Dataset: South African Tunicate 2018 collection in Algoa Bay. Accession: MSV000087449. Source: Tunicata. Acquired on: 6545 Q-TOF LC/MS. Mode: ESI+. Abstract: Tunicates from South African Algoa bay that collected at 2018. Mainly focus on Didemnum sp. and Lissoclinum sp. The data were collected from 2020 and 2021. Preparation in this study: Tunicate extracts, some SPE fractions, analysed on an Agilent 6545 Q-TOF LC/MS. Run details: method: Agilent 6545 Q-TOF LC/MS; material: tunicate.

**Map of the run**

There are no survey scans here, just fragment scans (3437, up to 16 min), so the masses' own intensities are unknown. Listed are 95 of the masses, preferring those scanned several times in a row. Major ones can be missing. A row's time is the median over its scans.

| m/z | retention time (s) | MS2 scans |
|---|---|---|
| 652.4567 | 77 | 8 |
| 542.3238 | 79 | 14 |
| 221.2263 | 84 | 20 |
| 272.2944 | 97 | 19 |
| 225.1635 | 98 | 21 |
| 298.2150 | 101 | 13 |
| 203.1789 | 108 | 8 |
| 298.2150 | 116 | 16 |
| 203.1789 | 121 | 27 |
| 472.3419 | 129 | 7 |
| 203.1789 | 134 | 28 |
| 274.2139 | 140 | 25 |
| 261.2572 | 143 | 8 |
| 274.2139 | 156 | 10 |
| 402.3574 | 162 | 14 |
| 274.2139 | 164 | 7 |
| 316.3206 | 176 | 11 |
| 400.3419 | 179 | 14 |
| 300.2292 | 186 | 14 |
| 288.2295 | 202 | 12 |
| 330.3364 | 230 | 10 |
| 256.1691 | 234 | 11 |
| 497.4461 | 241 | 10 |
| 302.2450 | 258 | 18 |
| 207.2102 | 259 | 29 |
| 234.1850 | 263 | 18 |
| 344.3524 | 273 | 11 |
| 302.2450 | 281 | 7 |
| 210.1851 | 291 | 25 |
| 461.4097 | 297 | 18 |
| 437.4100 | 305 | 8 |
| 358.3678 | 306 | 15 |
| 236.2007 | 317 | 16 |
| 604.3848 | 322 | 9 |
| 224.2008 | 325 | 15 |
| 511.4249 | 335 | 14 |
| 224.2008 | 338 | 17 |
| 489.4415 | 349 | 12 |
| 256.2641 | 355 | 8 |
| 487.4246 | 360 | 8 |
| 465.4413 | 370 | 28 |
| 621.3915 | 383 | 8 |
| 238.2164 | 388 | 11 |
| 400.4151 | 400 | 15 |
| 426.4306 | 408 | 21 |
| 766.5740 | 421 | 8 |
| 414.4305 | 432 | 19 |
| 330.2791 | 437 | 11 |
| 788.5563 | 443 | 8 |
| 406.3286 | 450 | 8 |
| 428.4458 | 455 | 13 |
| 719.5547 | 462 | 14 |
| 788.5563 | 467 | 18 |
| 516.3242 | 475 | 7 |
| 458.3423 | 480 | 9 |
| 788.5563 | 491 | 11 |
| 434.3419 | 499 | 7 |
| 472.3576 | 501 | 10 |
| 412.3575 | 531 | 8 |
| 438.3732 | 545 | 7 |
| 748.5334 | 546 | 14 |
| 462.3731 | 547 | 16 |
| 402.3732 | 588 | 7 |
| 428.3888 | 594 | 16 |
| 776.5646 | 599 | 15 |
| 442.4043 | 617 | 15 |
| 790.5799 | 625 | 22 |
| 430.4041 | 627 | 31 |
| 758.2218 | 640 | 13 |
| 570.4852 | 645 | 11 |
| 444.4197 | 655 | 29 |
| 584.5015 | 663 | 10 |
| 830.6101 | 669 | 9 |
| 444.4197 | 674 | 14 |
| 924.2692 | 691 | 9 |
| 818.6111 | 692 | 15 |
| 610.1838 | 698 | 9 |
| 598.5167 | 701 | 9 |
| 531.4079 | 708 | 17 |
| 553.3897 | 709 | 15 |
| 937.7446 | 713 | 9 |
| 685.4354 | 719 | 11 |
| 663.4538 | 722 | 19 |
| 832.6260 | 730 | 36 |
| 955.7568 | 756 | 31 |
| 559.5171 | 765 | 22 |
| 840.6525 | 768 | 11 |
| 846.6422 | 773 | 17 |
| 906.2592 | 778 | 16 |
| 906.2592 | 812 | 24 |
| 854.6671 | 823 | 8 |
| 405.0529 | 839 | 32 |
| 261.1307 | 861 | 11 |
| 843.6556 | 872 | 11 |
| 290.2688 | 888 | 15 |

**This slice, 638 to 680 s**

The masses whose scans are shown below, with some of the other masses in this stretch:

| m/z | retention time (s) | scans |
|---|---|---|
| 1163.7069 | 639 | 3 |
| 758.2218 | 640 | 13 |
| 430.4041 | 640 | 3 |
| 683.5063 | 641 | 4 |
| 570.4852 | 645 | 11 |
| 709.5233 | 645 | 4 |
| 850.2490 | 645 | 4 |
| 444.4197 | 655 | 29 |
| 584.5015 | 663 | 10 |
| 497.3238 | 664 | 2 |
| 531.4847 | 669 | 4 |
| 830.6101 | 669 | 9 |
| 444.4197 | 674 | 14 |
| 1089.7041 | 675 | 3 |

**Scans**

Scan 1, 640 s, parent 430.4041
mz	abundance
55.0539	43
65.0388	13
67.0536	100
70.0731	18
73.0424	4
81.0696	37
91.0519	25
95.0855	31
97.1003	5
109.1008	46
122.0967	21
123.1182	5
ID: Likely formula C29H51NO ([M+H]+, ion C29H52NO+). (p = 0.74).
Assigned peaks:
- 55.0539 C4H7+
- 65.0388 C5H5+
- 67.0536 C5H7+
- 81.0696 C6H9+
- 95.0855 C7H11+
- 97.1003 C7H13+
- 109.1008 C8H13+
- 122.0967 C8H12N+

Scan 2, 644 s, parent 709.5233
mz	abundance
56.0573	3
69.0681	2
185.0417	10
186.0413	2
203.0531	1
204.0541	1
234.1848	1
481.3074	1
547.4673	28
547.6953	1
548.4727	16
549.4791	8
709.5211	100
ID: Tentative composition C39H74NaO9+. (p = 0.69).
Chance of each structure for C39H74O9 [M+Na]+:
- 6% CCCCCCCCCCCCCCC(O)C(=O)C(COC1OC(CO)C(O)C(O)C1O)C(O)C=CCCCCCCCCC(C)CC
- 4% CCC(C)CCCCCCCCCC=CC(O)C(COC1OC(CO)C(O)C(O)C1O)C(=O)C(O)CCCCCCCCCC(C)CC
- 90% other
Assigned peaks:
- 185.0417 C6H10NaO5+
- 203.0531 C6H12NaO6+
- 547.4673 C33H64NaO4+
- 709.5211 C39H74NaO9+ (precursor)

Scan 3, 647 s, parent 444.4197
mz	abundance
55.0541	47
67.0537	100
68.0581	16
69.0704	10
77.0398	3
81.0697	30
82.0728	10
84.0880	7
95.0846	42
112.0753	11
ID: Ion formula C30H54NO+; adduct and structure open. (p = 0.96).
Assigned peaks:
- 55.0541 C4H7+
- 67.0537 C5H7+
- 69.0704 C5H9+
- 81.0697 C6H9+
- 95.0846 C7H11+
- 112.0753 C6H10NO+

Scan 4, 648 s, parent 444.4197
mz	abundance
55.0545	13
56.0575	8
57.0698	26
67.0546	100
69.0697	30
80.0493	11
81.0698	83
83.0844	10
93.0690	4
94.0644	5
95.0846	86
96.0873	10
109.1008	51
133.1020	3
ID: Ion formula C30H54NO+; adduct and structure open. (p = 0.96).
Assigned peaks:
- 55.0545 C4H7+
- 57.0698 C4H9+
- 67.0546 C5H7+
- 69.0697 C5H9+
- 80.0493 C5H6N+
- 81.0698 C6H9+
- 94.0644 C6H8N+
- 95.0846 C7H11+
- 109.1008 C8H13+

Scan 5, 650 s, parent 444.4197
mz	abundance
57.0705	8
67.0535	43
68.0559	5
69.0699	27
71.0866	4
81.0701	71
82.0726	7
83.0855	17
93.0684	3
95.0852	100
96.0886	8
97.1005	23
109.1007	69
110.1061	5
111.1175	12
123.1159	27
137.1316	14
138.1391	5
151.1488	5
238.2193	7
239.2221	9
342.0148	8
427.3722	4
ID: Tentative composition C30H54NO+. (p = 0.88).
Assigned peaks:
- 57.0705 C4H9+
- 67.0535 C5H7+
- 69.0699 C5H9+
- 81.0701 C6H9+
- 83.0855 C6H11+
- 95.0852 C7H11+
- 97.1005 C7H13+
- 109.1007 C8H13+
- 111.1175 C8H15+
- 123.1159 C9H15+
- 137.1316 C10H17+
- 151.1488 C11H19+

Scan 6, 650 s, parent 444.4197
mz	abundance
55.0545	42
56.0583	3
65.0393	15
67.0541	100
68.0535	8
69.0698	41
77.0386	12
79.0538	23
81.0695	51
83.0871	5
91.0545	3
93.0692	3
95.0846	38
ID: Ion formula C30H54NO+; adduct and structure open. (p = 0.96).
Assigned peaks:
- 55.0545 C4H7+
- 65.0393 C5H5+
- 67.0541 C5H7+
- 69.0698 C5H9+
- 77.0386 C6H5+
- 79.0538 C6H7+
- 81.0695 C6H9+
- 95.0846 C7H11+

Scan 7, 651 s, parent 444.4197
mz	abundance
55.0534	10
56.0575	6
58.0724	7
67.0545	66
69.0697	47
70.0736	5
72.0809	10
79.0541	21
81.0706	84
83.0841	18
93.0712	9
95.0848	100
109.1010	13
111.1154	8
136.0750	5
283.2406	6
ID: Ion formula C30H54NO+; adduct and structure open. (p = 0.96).
Assigned peaks:
- 55.0534 C4H7+
- 67.0545 C5H7+
- 69.0697 C5H9+
- 72.0809 C4H10N+
- 79.0541 C6H7+
- 81.0706 C6H9+
- 95.0848 C7H11+
- 109.1010 C8H13+
- 136.0750 C8H10NO+

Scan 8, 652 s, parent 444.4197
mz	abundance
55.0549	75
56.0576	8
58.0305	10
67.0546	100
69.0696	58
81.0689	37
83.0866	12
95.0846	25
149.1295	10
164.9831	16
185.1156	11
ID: Ion formula C30H54NO+; adduct and structure open. (p = 0.96).
Assigned peaks:
- 55.0549 C4H7+
- 67.0546 C5H7+
- 69.0696 C5H9+
- 81.0689 C6H9+
- 95.0846 C7H11+

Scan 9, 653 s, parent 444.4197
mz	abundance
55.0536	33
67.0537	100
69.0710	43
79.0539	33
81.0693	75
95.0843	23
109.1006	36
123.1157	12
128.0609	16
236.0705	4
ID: Ion formula C30H54NO+; adduct and structure open. (p = 0.96).
Assigned peaks:
- 55.0536 C4H7+
- 67.0537 C5H7+
- 79.0539 C6H7+
- 81.0693 C6H9+
- 109.1006 C8H13+

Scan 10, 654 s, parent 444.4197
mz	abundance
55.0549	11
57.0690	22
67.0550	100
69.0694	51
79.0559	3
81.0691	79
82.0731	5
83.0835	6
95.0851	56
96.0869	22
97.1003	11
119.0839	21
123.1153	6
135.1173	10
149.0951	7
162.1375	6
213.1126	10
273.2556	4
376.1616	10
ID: Ion formula C30H54NO+; adduct and structure open. (p = 0.96).
Assigned peaks:
- 55.0549 C4H7+
- 57.0690 C4H9+
- 67.0550 C5H7+
- 69.0694 C5H9+
- 81.0691 C6H9+
- 95.0851 C7H11+
- 97.1003 C7H13+
- 135.1173 C10H15+
- 149.0951 C10H13O+

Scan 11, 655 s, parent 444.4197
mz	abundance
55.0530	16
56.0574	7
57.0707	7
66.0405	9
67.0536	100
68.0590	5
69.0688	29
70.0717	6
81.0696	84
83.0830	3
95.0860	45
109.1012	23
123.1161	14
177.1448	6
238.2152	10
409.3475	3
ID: Ion formula C30H54NO+; adduct and structure open. (p = 0.96).
Assigned peaks:
- 57.0707 C4H9+
- 67.0536 C5H7+
- 69.0688 C5H9+
- 81.0696 C6H9+
- 95.0860 C7H11+
- 109.1012 C8H13+
- 123.1161 C9H15+
- 238.2152 C15H28NO+

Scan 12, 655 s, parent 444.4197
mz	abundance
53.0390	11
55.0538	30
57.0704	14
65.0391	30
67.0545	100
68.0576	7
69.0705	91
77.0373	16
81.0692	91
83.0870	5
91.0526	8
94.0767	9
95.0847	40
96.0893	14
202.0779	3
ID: Ion formula C30H54NO+; adduct and structure open. (p = 0.96).
Assigned peaks:
- 53.0390 C4H5+
- 55.0538 C4H7+
- 57.0704 C4H9+
- 65.0391 C5H5+
- 67.0545 C5H7+
- 69.0705 C5H9+
- 81.0692 C6H9+
- 95.0847 C7H11+

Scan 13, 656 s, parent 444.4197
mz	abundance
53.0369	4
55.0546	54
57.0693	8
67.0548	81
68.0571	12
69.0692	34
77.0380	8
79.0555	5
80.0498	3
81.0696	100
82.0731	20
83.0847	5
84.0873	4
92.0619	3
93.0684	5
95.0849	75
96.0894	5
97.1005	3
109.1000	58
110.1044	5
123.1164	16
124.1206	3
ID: Ion formula C30H54NO+; adduct and structure open. (p = 0.96).
Assigned peaks:
- 55.0546 C4H7+
- 57.0693 C4H9+
- 67.0548 C5H7+
- 69.0692 C5H9+
- 77.0380 C6H5+
- 81.0696 C6H9+
- 83.0847 C6H11+
- 95.0849 C7H11+
- 123.1164 C9H15+

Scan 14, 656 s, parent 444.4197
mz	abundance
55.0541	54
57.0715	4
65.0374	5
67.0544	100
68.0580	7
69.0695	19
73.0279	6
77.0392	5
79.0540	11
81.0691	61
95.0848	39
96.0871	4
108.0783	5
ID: Ion formula C30H54NO+; adduct and structure open. (p = 0.96).
Assigned peaks:
- 55.0541 C4H7+
- 67.0544 C5H7+
- 69.0695 C5H9+
- 77.0392 C6H5+
- 79.0540 C6H7+
- 81.0691 C6H9+
- 95.0848 C7H11+

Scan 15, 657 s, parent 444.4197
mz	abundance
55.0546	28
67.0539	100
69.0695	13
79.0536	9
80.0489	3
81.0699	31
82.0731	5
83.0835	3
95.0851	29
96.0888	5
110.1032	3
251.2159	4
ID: Ion formula C30H54NO+; adduct and structure open. (p = 0.96).
Assigned peaks:
- 55.0546 C4H7+
- 67.0539 C5H7+
- 69.0695 C5H9+
- 79.0536 C6H7+
- 81.0699 C6H9+
- 95.0851 C7H11+

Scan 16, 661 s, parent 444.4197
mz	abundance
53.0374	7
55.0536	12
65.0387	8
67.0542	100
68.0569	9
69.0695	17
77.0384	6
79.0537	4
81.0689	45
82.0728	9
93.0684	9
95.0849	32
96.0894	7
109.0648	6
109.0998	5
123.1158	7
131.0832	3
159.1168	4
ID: Ion formula C30H54NO+; adduct and structure open. (p = 0.96).
Assigned peaks:
- 55.0536 C4H7+
- 65.0387 C5H5+
- 67.0542 C5H7+
- 69.0695 C5H9+
- 77.0384 C6H5+
- 79.0537 C6H7+
- 81.0689 C6H9+
- 95.0849 C7H11+
- 109.0648 C7H9O+
- 123.1158 C9H15+
- 159.1168 C12H15+

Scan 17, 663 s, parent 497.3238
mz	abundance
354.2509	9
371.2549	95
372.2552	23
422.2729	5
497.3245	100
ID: Likely formula C29H46O5 ([M+Na]+, ion C29H46NaO5+). A better scan would help confirm this. (p = 0.70).
Assigned peaks:
- 371.2549 C22H36NaO3+
- 497.3245 C29H46NaO5+ (precursor)

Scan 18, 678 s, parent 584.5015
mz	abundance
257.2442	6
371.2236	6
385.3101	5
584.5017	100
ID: Ion formula C36H67NNaO3+; adduct and structure open. This ion alone may not settle the call.

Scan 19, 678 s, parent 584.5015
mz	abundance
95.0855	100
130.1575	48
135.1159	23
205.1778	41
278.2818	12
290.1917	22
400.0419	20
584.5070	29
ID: Tentatively the lipid Cer 36:3;O2 (C36H67NO3, [M+Na]+). This ion alone may not settle the call. (p = 0.51).
Assigned peaks:
- 95.0855 C7H11+
- 135.1159 C10H15+
- 278.2818 C17H37NNa+
- 584.5070 C36H67NNaO3+ (precursor)

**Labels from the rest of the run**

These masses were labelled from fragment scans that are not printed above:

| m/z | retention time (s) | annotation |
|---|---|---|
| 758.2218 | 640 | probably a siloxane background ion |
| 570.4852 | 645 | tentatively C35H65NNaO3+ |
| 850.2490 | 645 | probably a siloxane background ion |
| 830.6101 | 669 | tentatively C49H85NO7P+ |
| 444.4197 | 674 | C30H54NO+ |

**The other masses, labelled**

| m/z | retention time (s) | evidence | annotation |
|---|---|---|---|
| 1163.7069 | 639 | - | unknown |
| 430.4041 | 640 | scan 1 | probably C29H51NO [M+H]+ |
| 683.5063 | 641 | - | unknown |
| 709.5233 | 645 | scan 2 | tentatively C39H74NaO9+ |
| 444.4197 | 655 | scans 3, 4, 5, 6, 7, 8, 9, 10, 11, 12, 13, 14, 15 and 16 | C30H54NO+ |
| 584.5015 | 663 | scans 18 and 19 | tentatively Cer 36:3;O2, C36H67NO3 [M+Na]+ |
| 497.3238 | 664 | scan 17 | probably C29H46O5 [M+Na]+ |
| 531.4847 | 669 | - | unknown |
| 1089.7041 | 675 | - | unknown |